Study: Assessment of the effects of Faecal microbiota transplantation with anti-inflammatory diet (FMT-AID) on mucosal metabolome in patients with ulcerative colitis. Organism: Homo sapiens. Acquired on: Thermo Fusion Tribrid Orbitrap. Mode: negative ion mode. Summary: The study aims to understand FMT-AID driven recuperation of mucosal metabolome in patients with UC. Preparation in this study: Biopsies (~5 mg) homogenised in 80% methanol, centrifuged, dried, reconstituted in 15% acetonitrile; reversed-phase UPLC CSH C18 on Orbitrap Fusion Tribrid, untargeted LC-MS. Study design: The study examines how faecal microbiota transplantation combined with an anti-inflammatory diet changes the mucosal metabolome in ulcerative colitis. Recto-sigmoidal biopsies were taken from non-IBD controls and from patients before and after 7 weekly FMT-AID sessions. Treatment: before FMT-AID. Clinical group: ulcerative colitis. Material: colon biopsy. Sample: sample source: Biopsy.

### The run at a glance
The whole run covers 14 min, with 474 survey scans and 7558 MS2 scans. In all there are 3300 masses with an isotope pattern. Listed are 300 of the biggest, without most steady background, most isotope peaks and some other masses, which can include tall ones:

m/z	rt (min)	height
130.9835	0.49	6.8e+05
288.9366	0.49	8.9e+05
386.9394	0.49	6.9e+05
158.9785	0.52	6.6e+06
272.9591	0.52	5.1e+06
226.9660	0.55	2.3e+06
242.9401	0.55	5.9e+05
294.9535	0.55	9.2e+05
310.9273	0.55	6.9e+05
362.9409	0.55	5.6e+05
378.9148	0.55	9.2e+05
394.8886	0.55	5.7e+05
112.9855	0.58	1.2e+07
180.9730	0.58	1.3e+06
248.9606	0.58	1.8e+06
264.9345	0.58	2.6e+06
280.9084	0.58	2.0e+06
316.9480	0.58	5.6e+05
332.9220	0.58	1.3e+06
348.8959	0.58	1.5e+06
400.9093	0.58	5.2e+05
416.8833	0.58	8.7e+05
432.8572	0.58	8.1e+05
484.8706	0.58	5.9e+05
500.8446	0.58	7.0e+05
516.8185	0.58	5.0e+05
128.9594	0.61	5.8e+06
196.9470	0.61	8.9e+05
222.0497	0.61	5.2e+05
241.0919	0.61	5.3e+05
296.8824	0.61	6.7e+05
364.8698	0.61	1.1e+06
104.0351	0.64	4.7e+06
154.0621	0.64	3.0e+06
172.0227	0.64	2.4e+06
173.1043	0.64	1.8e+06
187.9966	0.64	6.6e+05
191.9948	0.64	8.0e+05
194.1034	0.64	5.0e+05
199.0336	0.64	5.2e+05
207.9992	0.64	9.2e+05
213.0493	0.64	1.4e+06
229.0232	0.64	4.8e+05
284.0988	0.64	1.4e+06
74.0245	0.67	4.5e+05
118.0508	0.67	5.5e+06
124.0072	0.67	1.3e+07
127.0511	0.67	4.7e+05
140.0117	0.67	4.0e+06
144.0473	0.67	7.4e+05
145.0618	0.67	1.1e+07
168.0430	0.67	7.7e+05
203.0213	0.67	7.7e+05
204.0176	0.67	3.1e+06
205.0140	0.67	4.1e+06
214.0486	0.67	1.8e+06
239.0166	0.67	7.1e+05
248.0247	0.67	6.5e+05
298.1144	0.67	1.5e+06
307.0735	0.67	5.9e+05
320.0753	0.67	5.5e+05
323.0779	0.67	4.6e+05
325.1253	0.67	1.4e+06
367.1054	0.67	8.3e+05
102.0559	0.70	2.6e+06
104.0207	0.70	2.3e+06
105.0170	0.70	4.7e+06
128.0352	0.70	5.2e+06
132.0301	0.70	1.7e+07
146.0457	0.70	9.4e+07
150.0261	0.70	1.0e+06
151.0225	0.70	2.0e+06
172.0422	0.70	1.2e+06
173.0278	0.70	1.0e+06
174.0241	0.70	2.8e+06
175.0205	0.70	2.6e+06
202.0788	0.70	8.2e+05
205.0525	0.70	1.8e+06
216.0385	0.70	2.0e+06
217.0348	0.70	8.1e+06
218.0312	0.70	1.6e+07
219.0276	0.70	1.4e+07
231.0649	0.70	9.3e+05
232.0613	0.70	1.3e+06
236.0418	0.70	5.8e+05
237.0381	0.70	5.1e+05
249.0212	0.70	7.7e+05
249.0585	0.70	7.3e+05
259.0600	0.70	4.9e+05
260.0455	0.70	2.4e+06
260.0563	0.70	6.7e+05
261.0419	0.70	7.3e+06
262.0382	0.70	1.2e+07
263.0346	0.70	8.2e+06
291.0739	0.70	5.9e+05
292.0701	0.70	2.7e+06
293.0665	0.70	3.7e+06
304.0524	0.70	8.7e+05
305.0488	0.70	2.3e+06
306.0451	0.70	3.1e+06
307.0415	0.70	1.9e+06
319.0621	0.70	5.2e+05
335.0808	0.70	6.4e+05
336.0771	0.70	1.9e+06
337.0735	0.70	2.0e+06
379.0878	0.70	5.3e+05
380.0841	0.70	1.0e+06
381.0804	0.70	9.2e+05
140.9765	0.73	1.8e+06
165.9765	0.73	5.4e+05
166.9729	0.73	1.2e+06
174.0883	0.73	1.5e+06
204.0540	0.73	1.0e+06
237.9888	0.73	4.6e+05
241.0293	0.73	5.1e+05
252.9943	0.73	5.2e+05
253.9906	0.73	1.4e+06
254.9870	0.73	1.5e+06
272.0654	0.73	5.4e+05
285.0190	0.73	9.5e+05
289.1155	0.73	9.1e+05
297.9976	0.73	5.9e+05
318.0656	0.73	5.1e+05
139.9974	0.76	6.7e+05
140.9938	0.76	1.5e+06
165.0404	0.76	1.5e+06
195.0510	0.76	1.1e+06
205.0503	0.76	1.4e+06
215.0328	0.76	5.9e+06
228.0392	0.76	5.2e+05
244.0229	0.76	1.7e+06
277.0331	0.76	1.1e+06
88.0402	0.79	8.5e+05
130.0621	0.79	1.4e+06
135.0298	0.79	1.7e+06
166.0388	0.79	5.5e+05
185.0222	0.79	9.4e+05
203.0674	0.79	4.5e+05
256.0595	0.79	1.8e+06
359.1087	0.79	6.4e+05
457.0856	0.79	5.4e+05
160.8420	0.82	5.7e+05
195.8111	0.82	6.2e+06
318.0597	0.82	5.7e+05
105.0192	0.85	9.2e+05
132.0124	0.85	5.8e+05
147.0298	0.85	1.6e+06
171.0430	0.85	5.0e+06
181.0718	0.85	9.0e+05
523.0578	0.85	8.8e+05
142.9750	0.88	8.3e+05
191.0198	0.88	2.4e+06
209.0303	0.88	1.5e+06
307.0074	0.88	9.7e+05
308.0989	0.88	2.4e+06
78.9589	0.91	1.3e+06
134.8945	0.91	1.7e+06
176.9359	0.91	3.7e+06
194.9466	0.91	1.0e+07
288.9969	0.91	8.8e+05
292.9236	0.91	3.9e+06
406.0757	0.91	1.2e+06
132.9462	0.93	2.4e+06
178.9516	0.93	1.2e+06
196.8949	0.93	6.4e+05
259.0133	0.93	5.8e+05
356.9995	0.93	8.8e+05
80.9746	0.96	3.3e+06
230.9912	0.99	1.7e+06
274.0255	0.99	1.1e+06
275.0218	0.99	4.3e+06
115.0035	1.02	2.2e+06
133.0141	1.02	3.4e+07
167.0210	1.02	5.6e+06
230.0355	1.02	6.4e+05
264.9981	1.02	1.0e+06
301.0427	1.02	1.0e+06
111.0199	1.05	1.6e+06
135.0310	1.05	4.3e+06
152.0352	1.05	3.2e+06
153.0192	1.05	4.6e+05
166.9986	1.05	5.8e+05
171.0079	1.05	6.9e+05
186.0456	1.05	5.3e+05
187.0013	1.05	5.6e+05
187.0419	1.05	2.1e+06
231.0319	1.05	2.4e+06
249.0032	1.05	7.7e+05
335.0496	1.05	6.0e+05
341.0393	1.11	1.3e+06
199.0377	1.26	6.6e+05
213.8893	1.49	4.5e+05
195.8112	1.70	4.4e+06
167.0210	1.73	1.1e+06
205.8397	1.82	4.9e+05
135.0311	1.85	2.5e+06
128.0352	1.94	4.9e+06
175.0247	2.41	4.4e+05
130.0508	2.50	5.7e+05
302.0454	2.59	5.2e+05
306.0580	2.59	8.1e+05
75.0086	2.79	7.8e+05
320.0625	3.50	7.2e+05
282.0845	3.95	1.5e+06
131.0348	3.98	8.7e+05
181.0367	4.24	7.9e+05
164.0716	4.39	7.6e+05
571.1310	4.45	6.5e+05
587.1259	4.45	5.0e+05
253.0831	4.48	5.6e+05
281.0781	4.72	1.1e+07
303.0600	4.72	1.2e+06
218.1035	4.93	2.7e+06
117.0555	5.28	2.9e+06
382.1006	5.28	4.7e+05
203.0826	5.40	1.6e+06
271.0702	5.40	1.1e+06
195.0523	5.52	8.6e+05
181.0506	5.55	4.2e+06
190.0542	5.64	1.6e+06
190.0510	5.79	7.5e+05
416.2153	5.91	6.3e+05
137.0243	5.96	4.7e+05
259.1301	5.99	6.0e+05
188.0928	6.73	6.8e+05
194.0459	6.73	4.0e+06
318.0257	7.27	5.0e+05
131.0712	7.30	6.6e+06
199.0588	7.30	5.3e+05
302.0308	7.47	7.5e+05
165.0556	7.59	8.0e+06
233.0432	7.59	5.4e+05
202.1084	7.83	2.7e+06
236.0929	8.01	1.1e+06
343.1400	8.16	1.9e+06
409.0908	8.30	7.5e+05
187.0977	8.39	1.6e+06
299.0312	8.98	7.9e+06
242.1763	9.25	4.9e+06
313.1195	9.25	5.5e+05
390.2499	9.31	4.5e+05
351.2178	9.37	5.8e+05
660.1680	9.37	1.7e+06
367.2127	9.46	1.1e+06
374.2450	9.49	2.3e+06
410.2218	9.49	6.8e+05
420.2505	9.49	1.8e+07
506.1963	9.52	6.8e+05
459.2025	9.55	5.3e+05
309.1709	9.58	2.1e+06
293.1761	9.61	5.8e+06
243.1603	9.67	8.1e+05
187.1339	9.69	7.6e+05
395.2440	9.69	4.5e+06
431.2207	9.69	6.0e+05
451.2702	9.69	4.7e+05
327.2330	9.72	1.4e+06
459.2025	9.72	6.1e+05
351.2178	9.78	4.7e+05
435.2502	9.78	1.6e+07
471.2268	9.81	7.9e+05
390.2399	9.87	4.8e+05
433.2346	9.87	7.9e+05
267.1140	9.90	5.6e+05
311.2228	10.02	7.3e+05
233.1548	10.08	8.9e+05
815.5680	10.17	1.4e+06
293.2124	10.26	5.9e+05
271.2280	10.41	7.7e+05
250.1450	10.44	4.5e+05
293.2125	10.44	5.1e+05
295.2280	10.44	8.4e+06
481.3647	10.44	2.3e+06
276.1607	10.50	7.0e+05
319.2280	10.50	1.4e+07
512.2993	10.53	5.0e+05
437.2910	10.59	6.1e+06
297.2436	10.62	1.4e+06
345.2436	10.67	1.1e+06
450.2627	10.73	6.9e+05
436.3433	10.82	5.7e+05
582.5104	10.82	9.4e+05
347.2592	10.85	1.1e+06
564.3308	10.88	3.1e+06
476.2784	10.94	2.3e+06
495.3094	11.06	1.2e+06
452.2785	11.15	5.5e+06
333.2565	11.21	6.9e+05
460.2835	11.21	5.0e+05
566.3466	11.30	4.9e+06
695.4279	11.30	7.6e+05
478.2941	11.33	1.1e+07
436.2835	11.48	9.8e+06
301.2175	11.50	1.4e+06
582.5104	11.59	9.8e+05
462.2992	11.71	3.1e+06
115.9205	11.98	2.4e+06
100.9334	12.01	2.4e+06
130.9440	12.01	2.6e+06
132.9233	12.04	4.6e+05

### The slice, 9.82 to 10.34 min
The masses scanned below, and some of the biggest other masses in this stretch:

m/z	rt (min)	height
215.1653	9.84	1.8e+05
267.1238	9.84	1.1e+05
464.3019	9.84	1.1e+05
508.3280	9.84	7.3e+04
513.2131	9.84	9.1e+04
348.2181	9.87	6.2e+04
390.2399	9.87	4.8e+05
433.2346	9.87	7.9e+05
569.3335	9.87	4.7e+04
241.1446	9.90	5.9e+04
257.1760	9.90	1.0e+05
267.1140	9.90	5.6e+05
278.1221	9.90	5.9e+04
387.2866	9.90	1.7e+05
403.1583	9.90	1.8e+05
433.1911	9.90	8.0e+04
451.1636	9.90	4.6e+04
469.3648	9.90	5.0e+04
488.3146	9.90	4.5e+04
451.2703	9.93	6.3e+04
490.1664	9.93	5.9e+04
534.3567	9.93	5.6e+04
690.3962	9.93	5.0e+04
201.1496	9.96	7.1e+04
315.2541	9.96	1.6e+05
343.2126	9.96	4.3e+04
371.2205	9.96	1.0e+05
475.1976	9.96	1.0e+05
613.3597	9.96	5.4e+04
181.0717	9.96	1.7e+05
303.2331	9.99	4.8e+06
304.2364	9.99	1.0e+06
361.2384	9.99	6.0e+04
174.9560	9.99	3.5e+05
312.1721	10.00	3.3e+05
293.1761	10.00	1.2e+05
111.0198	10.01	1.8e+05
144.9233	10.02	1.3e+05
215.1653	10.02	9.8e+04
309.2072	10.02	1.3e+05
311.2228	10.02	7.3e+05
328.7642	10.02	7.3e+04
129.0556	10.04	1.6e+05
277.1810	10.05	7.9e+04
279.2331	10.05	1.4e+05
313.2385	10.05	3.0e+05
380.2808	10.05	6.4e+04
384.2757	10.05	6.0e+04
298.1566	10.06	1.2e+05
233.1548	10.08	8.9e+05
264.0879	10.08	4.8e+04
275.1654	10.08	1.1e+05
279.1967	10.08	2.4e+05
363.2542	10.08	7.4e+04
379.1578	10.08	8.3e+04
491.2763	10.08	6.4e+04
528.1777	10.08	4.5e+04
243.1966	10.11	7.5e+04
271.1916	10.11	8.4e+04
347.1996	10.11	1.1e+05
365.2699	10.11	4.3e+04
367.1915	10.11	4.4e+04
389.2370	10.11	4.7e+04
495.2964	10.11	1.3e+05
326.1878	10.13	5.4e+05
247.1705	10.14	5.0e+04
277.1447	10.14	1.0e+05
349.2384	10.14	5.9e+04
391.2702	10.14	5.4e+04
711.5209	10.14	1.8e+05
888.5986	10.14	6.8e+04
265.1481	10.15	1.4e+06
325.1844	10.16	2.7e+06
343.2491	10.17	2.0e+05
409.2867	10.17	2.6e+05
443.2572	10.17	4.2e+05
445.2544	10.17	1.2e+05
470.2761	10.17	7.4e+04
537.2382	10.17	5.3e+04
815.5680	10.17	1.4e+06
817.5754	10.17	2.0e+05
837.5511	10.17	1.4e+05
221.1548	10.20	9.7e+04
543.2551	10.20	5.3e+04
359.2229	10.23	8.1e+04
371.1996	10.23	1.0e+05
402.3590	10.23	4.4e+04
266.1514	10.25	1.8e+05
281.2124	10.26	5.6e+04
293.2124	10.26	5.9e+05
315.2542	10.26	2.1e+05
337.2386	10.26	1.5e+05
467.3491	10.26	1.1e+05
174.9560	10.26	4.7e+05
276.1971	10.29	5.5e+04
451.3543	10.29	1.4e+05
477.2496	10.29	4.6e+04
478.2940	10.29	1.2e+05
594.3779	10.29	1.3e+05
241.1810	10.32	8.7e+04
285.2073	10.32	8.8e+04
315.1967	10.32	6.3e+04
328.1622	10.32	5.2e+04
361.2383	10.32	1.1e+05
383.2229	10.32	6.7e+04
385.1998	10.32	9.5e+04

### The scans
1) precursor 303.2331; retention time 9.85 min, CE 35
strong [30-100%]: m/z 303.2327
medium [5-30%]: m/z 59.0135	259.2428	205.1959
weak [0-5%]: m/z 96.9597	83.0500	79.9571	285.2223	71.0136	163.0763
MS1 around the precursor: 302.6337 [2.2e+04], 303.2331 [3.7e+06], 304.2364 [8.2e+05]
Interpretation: Assigned ions: 285.2223 C20H29O-, 259.2428 C19H31-, 205.1959 C15H25-, 83.0500 C5H7O-, 71.0136 C3H3O2-, 59.0135 C2H3O2-. FA 20:4, C20H32O2, [M-H]- (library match). Compound class: fatty acid.

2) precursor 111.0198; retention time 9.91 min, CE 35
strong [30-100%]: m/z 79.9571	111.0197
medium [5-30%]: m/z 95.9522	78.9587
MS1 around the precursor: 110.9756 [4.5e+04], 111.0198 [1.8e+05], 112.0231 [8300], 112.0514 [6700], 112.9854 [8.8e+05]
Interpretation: Likely inorganic or metal-containing ion.

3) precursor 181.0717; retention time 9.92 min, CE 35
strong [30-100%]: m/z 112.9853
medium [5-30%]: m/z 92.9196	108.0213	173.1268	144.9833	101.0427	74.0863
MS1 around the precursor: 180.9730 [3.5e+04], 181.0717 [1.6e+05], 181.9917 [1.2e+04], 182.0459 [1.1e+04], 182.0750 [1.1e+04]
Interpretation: Tentative composition C6H13O6-. A better scan would help confirm this. Some main peaks are unassigned, so the spectrum may be mixed.

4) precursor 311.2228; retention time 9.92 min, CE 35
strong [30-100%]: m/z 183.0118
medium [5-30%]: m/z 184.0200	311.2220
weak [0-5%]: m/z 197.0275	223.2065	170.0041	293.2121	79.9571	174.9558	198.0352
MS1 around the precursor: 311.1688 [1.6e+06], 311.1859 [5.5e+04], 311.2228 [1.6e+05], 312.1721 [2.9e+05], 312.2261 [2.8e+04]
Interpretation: Ion formula C18H31O4-; adduct and structure open. The spectrum may be mixed.

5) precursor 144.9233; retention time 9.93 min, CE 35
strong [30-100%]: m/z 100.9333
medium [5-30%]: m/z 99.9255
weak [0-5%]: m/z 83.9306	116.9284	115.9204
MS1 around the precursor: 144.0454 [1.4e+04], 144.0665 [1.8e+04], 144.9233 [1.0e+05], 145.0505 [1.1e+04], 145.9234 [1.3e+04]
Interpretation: Likely inorganic or metal-containing ion.

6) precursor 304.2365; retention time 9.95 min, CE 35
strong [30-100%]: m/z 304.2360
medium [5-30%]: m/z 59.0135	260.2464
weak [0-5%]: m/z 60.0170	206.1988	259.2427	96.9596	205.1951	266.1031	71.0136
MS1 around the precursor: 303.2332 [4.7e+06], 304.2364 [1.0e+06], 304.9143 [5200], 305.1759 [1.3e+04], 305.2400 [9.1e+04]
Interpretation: Precursor loses CO2 to 260.2464. Likely the lipid FA 20:4 (C20H32O2, [M-H]-). The selected precursor is its M+1 isotope peak.

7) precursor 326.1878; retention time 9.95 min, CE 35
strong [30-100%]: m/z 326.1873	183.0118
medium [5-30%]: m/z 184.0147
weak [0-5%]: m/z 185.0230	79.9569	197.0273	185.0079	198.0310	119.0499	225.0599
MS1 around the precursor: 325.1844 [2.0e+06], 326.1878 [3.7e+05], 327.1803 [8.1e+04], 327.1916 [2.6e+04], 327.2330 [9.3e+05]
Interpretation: Ion C18H29O3S-, likely [M-H]- of C18H30O3S; structure open. Class: Benzene and substituted derivatives. The selected precursor is its M+1 isotope peak.

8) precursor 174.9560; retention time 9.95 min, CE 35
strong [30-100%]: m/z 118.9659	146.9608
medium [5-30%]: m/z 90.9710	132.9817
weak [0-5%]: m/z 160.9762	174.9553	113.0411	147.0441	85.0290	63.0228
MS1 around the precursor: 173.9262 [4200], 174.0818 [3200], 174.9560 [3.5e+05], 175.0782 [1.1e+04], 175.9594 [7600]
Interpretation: Probably not a sample metabolite as such: calcium adduct ion, CaC3H3O6-.

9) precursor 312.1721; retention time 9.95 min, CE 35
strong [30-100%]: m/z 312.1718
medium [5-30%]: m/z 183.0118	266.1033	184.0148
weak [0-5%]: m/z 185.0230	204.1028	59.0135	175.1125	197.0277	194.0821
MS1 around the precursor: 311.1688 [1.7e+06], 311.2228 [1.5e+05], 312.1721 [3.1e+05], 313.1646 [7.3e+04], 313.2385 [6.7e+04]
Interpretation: Ion formula C17H27O3S-; adduct and structure open. The selected precursor is its M+1 isotope peak.

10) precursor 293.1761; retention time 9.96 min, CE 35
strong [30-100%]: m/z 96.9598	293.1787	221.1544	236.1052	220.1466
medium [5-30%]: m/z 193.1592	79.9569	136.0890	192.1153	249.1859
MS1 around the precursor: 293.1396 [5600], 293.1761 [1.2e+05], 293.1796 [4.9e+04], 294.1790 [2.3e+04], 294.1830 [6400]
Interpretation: Precursor loses CO2 to 249.1859.

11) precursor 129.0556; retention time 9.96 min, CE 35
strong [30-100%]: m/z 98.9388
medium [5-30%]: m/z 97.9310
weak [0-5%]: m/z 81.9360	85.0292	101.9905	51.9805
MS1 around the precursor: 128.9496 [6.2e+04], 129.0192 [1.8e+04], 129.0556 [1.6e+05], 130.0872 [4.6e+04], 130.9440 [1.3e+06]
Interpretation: Tentative composition C6H9O3-. Possibly formed in the source. Some main peaks are unassigned, so the spectrum may be mixed.

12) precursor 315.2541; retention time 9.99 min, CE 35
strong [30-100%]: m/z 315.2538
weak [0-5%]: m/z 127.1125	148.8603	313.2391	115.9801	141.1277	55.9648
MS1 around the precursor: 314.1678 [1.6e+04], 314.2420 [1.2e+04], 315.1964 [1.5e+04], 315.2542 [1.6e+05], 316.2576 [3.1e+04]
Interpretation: Fragment formulas: 141.1277 C9H17O-, 127.1125 C8H15O-. [M-H]- of C18H36O4; a weak lead is 9,10-Dihydroxystearic acid, CCCCCCCCC(O)C(O)CCCCCCCC(=O)O or something close to it.

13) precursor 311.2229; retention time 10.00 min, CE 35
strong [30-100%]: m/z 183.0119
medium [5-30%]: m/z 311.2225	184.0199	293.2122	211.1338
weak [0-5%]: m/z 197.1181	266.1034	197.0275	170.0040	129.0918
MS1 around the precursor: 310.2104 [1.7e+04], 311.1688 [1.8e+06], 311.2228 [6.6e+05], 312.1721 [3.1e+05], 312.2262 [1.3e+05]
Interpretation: Assigned ions: 293.2122 C18H29O3-, 211.1338 C12H19O3-, 197.1181 C11H17O3-. Ion formula C18H31O4-; adduct and structure open. The spectrum may be mixed.

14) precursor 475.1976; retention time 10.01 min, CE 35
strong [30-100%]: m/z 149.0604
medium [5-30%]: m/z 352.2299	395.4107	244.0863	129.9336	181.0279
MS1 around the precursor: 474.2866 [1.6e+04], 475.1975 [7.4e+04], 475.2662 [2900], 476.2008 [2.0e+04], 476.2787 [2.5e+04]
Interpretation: Tentative composition C25H31O9-. A better scan would help confirm this.

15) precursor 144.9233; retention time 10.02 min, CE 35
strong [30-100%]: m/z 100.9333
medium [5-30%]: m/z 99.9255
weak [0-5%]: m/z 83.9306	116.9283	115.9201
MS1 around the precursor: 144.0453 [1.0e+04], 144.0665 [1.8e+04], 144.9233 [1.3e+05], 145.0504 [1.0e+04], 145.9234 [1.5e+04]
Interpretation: Likely inorganic or metal-containing ion.

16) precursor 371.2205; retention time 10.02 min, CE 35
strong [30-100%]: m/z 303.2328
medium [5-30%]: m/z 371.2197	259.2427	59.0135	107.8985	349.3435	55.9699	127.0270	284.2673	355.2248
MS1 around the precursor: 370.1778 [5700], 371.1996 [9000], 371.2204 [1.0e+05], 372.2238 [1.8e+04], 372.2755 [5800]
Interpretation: Elutes with scan 1, and the two masses fit one molecule, C20H32O2, as [M-H]- there and [M-H+HCOONa]- here. Likely the lipid FA 20:4 (C20H32O2, [M-H+HCOONa]-). Another ion of the same compound would help confirm this.

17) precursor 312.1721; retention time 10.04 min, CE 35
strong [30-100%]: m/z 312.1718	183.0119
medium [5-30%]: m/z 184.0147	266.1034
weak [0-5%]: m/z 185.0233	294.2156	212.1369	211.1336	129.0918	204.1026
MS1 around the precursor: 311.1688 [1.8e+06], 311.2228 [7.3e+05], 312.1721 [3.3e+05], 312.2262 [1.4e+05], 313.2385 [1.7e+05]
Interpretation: Ion C17H27O3S-, likely [M-H]- of C17H28O3S; structure open. Class: Benzene and substituted derivatives. The selected precursor is its M+1 isotope peak.

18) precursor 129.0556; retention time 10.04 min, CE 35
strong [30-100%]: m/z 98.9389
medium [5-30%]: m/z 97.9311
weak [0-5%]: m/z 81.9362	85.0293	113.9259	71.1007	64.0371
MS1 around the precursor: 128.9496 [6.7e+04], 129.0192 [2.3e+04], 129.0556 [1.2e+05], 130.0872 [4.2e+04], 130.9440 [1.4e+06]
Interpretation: Ion formula C6H9O3-; adduct and structure open. Possibly formed in the source. Some main peaks are unassigned, so the spectrum may be mixed.

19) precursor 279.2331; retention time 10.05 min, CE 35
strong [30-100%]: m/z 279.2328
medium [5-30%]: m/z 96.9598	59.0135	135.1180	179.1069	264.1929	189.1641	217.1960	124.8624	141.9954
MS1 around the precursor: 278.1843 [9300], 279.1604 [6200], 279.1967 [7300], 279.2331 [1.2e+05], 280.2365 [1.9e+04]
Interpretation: Fragments: 189.1641 C14H21-, 179.1069 C11H15O2-, 135.1180 C10H15-, 59.0135 C2H3O2-. Tentative composition C18H31O2-.

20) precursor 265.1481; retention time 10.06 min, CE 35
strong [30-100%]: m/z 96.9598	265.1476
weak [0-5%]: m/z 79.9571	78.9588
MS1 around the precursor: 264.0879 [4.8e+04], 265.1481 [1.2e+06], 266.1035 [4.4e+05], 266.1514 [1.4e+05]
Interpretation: Ion C12H25O4S-, likely [M-H]- of C12H26O4S; structure open. Class: Organic sulfuric acids and derivatives.
Structure candidates for C12H26O4S [M-H]-, most likely first:
  Dodecyl sulfate, CCCCCCCCCCCCOS(=O)(=O)O, p=0.27
  dodecan-5-yl hydrogen sulfate, CCCCCCCC(CCCC)OS(=O)(=O)O, p=0.07
  dodecan-6-yl hydrogen sulfate, CCCCCCC(CCCCC)OS(=O)(=O)O, p=0.06
  7-methylundecyl hydrogen sulfate, CCCCC(C)CCCCCCOS(=O)(=O)O, p=0.05
  2-methylundecyl hydrogen sulfate, CCCCCCCCCC(C)COS(=O)(=O)O, p=0.04
  not listed, p=0.51

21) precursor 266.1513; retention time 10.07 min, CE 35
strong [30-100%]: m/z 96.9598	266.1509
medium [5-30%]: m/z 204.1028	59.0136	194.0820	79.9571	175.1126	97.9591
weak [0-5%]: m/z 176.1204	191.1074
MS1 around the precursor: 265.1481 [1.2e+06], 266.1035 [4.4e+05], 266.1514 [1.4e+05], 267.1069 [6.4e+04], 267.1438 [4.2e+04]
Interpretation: [M-H]- of C12H26O4S; probably Dodecyl sulfate, CCCCCCCCCCCCOS(=O)(=O)O or a near isomer. Class: Organic sulfuric acids and derivatives. The selected precursor is its M+1 isotope peak. The spectrum may be mixed.

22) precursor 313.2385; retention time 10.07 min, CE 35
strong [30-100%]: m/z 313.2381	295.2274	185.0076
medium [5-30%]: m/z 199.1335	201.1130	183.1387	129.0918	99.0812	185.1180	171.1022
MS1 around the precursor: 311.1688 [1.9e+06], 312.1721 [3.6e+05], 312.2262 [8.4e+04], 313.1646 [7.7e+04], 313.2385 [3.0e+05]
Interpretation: Precursor loses H2O to 295.2274. Assigned product ions: 295.2274 C18H31O3-, 201.1130 C10H17O4-, 199.1335 C11H19O3-, 183.1387 C11H19O2-. Ion C18H33O4-, likely [M-H]- of C18H34O4; structure open. Class: Fatty Acyls.
Structure candidates for C18H34O4 [M-H]-, most likely first:
  9-hydroxy-9-(5-pentyloxolan-2-yl)nonanoic acid, CCCCCC1CCC(C(O)CCCCCCCC(=O)O)O1, p=0.13
  CCCCCC(O)C1CCC(CCCCCCCC(=O)O)O1 (in silico), p=0.06
  not listed, p=0.81

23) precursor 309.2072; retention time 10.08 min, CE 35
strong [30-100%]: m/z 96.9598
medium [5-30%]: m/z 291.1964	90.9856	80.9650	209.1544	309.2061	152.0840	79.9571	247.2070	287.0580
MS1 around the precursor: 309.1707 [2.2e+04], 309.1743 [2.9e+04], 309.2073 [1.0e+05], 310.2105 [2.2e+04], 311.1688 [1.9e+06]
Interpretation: Precursor loses H2O to 291.1964. Assigned product ions: 291.1964 C18H27O3-, 209.1544 C13H21O2-. Ion C18H29O4-, likely [M-H]- of C18H30O4; structure open.

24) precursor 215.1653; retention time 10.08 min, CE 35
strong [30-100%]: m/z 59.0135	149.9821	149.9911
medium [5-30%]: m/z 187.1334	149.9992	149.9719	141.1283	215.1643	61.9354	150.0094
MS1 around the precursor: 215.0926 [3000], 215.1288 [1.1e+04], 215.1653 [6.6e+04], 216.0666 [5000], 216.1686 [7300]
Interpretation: Precursor loses C2H4 to 187.1334. Ion formula C12H23O3-; adduct and structure open. A better scan would help confirm this. Some main peaks are unassigned, so the spectrum may be mixed.

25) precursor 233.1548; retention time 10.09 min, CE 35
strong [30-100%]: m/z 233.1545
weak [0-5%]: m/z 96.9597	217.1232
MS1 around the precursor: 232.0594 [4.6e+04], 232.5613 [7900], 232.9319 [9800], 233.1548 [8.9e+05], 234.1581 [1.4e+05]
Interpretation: Ion formula C15H21O2-; adduct and structure open.

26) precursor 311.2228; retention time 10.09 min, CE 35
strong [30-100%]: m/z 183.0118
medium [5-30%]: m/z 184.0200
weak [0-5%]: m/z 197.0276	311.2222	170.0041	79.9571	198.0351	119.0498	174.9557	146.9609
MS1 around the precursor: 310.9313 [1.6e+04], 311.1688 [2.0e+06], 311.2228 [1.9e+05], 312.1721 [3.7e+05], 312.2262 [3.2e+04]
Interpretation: Ion formula C18H31O4-; adduct and structure open. The spectrum may be mixed.

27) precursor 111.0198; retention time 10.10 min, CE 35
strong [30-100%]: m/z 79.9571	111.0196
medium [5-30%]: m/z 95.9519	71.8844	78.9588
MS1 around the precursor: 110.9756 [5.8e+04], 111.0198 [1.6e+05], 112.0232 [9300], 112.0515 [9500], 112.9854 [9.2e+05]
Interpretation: Likely inorganic or metal-containing ion.

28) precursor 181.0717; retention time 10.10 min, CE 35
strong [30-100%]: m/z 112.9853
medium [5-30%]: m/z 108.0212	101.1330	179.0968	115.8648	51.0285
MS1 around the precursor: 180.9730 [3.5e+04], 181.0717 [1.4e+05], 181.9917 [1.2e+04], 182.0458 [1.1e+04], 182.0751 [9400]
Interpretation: Tentative composition C6H13O6-. Some main peaks are unassigned, so the spectrum may be mixed.

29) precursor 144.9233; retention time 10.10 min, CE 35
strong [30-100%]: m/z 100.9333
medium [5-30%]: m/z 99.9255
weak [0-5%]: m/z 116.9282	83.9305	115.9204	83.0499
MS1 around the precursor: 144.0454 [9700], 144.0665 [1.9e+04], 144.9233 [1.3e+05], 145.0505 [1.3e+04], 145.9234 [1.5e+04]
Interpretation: Likely inorganic or metal-containing ion.

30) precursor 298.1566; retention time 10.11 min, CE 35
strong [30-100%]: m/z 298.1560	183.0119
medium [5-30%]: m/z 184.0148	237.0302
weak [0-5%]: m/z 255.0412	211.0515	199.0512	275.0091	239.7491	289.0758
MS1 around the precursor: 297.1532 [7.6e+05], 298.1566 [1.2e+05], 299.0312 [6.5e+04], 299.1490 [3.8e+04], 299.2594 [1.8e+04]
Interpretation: Ion formula C16H25O3S-; adduct and structure open. The selected precursor is its M+1 isotope peak.

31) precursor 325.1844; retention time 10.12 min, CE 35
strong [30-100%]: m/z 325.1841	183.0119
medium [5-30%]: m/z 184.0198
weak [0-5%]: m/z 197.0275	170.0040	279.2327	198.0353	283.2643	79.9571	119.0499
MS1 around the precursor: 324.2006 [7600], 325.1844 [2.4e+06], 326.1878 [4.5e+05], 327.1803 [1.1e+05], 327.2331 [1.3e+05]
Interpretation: Peaks explained: 197.0275 C9H9O3S-, 183.0119 C8H7O3S-. [M-H]- of C18H30O3S; a weak lead is 4-dodecan-6-ylbenzenesulfonic acid, CCCCCCC(CCCCC)c1ccc(S(=O)(=O)O)cc1 or something close to it. Class: Benzene and substituted derivatives.

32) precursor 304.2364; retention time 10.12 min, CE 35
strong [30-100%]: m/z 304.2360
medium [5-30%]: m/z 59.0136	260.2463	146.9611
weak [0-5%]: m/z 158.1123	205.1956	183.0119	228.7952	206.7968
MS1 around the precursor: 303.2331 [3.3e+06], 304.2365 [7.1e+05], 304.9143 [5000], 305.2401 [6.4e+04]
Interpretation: Precursor loses CO2 to 260.2463. Ion formula C20H31O2-; adduct and structure open. The selected precursor is its M+1 isotope peak.

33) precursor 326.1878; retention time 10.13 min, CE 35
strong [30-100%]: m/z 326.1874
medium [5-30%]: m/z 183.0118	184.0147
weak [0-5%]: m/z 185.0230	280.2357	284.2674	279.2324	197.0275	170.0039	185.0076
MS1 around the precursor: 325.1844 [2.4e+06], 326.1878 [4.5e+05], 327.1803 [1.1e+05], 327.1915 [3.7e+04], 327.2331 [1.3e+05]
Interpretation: Ion C18H29O3S-, likely [M-H]- of C18H30O3S; structure open. Class: Benzene and substituted derivatives. The selected precursor is its M+1 isotope peak.

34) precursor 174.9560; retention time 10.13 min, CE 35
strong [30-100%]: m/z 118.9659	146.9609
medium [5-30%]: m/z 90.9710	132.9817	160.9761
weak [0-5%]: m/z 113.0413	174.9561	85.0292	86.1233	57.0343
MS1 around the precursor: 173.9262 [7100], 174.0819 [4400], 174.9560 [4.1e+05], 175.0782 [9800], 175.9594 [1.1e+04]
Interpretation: Probably not a sample metabolite as such: calcium adduct ion, CaC3H3O6-.

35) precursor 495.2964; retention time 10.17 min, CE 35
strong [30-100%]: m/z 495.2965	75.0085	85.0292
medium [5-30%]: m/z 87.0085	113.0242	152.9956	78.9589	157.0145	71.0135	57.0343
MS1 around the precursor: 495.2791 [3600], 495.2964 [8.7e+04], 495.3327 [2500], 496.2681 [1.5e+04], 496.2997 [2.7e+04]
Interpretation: Assigned ions: 85.0292 C4H5O2-, 75.0085 C2H3O3-. [M-H]- of C27H44O8; a weak lead is Pregnanediol glucuronide, CC(O)C1CCC2C3CCC4CC(OC5OC(C(=O)O)C(O)C(O)C5O)CCC4(C)C3CCC12C or something close to it. Class: Steroids and steroid derivatives.

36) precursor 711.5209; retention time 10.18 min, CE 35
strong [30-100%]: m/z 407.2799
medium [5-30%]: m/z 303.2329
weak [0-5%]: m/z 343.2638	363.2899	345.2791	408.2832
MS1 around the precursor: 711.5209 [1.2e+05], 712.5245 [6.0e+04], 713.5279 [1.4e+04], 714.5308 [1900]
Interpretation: Assigned ions: 407.2799 C24H39O5-, 303.2329 C20H31O2-. C44H71O7- fits the precursor's mass; [M-H]- of C44H72O7. Structure not assigned.

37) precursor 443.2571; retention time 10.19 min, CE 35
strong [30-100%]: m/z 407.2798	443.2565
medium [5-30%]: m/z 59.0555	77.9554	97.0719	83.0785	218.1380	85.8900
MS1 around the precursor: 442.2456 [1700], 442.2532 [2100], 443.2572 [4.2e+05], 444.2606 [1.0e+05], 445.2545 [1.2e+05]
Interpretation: Precursor loses HCl to 407.2798. Tentatively cholic acid, CC(CCC(=O)O)C1CCC2C3C(O)CC4CC(O)CCC4(C)C3CC(O)C12C (C24H40O5, [M+Cl]-). Class: Steroids and steroid derivatives.
Structure candidates for C24H40O5 [M+Cl]-, most likely first:
  cholic acid, CC(CCC(=O)O)C1CCC2C3C(O)CC4CC(O)CCC4(C)C3CC(O)C12C, p=0.56
  Muricholic acid, CC(CCC(=O)O)C1CCC2C3C(O)C(O)C4CC(O)CCC4(C)C3CCC12C, p=0.04
  1,3,12-Trihydroxycholan-24-oic acid, CC(CCC(=O)O)C1CCC2C3CCC4CC(O)CC(O)C4(C)C3CC(O)C12C, p=0.03
  not listed, p=0.37

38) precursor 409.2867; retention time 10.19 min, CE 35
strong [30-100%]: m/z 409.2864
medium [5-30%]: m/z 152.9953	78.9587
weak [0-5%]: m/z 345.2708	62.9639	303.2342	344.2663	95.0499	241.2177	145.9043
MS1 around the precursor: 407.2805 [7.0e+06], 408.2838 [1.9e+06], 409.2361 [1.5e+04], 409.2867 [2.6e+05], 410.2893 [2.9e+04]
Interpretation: Precursor loses CH2O2 + H2O to 345.2708.

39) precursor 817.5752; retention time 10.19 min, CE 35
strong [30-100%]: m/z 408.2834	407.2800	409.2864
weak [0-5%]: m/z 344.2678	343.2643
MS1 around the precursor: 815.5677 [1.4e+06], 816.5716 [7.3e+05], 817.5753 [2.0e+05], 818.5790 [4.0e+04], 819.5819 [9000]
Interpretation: Ion formula C48H79O10-; adduct and structure open. The selected precursor is its M+2 isotope peak.

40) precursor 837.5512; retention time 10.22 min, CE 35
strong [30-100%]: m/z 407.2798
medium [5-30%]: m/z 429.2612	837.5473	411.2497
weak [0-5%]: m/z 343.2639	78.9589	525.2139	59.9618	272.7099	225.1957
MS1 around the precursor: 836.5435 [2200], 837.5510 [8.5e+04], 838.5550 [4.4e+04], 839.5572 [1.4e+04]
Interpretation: Elutes with scan 37, and together they fit one molecule, C24H40O5, as [M+Cl]- there and [2M+Na-2H]- here. That would make the ion C48H78NaO10-.

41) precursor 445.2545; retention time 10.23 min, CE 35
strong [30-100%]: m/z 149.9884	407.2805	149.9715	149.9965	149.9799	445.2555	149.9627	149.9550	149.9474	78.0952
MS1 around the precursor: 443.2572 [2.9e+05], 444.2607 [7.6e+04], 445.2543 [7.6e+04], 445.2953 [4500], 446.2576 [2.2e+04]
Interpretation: Tentative composition C24H40ClO5-. The selected precursor is its M+2 isotope peak.

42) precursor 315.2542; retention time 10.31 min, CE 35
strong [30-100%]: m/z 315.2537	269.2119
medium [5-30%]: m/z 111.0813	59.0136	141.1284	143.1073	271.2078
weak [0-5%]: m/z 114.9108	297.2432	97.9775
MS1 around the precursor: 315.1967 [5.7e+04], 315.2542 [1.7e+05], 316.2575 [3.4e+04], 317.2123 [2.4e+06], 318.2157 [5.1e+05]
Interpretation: Assigned product ions: 297.2432 C18H33O3-, 269.2119 C16H29O3-, 143.1073 C8H15O2-, 141.1284 C9H17O-, 111.0813 C7H11O-, 59.0136 C2H3O2-. Ion formula C18H35O4-; adduct and structure open. Possibly formed in the source.

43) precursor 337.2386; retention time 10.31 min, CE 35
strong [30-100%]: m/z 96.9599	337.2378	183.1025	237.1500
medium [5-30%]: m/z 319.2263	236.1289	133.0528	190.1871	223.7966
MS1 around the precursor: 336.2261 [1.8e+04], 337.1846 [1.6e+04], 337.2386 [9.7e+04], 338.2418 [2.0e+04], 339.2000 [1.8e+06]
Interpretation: Precursor loses H2O to 319.2263. Assigned product ions: 237.1500 C14H21O3-, 183.1025 C10H15O3-. Ion formula C20H33O4-; adduct and structure open.

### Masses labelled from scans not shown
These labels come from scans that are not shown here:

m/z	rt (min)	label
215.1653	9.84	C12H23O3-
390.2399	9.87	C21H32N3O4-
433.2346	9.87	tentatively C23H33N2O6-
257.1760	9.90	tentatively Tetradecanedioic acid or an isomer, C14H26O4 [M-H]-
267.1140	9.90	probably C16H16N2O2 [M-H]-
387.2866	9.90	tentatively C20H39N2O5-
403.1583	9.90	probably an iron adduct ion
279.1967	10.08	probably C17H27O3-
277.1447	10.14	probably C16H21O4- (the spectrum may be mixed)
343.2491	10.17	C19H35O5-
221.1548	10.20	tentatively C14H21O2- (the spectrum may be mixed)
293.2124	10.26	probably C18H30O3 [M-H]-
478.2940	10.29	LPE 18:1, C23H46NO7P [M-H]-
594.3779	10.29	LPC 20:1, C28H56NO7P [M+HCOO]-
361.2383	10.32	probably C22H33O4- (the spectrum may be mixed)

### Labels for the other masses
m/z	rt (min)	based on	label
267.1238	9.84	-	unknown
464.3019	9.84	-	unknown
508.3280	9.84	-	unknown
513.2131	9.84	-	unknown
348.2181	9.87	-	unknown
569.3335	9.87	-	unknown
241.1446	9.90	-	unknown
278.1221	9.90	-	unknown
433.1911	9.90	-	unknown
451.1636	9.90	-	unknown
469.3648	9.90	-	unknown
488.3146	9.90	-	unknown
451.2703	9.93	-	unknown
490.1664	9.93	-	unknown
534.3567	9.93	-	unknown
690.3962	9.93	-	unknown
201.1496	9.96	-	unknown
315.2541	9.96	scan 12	tentatively 9,10-Dihydroxystearic acid or an isomer, C18H36O4 [M-H]-
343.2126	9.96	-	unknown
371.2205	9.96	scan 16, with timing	probably [M-H+HCOONa]- of the molecule that gives 303.2331 (putatively FA 20:4)
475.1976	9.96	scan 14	tentatively C25H31O9-
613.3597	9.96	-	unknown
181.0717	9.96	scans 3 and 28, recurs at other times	tentatively C6H13O6- (the spectrum may be mixed) (perhaps background, or a peak's tail)
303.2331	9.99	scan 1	putatively FA 20:4, C20H32O2 [M-H]-
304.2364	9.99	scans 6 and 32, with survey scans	probably an isotope peak of 303.2331
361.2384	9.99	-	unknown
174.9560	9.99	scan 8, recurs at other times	probably a calcium adduct ion (perhaps background, or a peak's tail)
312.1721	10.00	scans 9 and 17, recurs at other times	perhaps an isotope peak of C17H27O3S- (perhaps background, or a peak's tail)
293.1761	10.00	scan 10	unknown
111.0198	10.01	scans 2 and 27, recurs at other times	probably an inorganic or metal-containing ion (perhaps background, or a peak's tail)
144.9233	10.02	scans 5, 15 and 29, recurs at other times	probably an inorganic or metal-containing ion (perhaps background, or a peak's tail)
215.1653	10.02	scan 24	probably C12H23O3- (the spectrum may be mixed)
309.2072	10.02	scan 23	probably C18H30O4 [M-H]-
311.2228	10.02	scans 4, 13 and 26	probably C18H31O4- (the spectrum may be mixed)
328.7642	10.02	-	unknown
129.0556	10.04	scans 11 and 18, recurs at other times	tentatively C6H9O3- (the spectrum may be mixed) (perhaps background, or a peak's tail)
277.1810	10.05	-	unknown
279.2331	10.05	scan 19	tentatively C18H31O2-
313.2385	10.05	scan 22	probably C18H34O4 [M-H]-
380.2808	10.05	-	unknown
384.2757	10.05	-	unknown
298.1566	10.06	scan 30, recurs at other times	perhaps an isotope peak of C16H25O3S- (perhaps background, or a peak's tail)
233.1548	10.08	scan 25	probably C15H21O2-
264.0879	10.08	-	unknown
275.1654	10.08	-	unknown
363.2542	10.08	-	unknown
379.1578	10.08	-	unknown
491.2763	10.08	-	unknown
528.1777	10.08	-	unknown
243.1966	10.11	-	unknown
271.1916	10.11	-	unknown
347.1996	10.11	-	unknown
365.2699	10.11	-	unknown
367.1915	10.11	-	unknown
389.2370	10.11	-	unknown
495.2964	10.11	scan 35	tentatively Pregnanediol glucuronide or an isomer, C27H44O8 [M-H]-
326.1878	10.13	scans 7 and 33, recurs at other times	perhaps an isotope peak of C18H29O3S- (perhaps background, or a peak's tail)
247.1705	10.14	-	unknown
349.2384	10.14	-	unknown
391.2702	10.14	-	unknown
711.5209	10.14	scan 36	probably C44H72O7 [M-H]-
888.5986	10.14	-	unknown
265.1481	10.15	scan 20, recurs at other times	probably C12H26O4S [M-H]- (perhaps background, or a peak's tail)
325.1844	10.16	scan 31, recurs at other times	tentatively 4-dodecan-6-ylbenzenesulfonic acid or an isomer, C18H30O3S [M-H]-, usually a lab contaminant (perhaps background, or a peak's tail)
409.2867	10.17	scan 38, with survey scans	probably an isotope peak of 407.2805
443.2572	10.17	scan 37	tentatively cholic acid, C24H40O5 [M+Cl]-
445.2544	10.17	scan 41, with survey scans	probably an isotope peak of 443.2572
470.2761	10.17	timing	probably [M+NO3]- of the molecule that gives 443.2572 (tentatively cholic acid)
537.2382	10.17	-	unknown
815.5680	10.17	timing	probably [2M-H]- of the molecule that gives 443.2572 (tentatively cholic acid)
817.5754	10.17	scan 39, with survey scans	probably an isotope peak of 815.5680
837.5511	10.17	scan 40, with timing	probably [2M+Na-2H]- of the molecule that gives 443.2572 (tentatively cholic acid)
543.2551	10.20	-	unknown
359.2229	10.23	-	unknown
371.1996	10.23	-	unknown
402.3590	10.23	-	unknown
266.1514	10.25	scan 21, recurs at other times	perhaps an isotope peak of C12H25O4S- (perhaps background, or a peak's tail)
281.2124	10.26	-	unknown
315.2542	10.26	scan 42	C18H35O4-
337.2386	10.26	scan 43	probably C20H33O4-
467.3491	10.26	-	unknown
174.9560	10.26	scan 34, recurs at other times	probably a calcium adduct ion (perhaps background, or a peak's tail)
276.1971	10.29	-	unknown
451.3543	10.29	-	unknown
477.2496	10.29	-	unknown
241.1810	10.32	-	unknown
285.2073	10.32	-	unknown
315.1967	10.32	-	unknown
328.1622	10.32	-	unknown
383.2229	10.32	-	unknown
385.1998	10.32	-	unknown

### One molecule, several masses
- At 9.99 min, 2 masses probably come from one molecule, putatively FA 20:4 (C20H32O2): 303.2331 [M-H]- and 371.2205 [M-H+HCOONa]-.
- At 10.17 min, 4 masses probably come from one molecule, tentatively cholic acid (C24H40O5): 443.2572 [M+Cl]-, 470.2761 [M+NO3]-, 815.5680 [2M-H]- and 837.5511 [2M+Na-2H]-.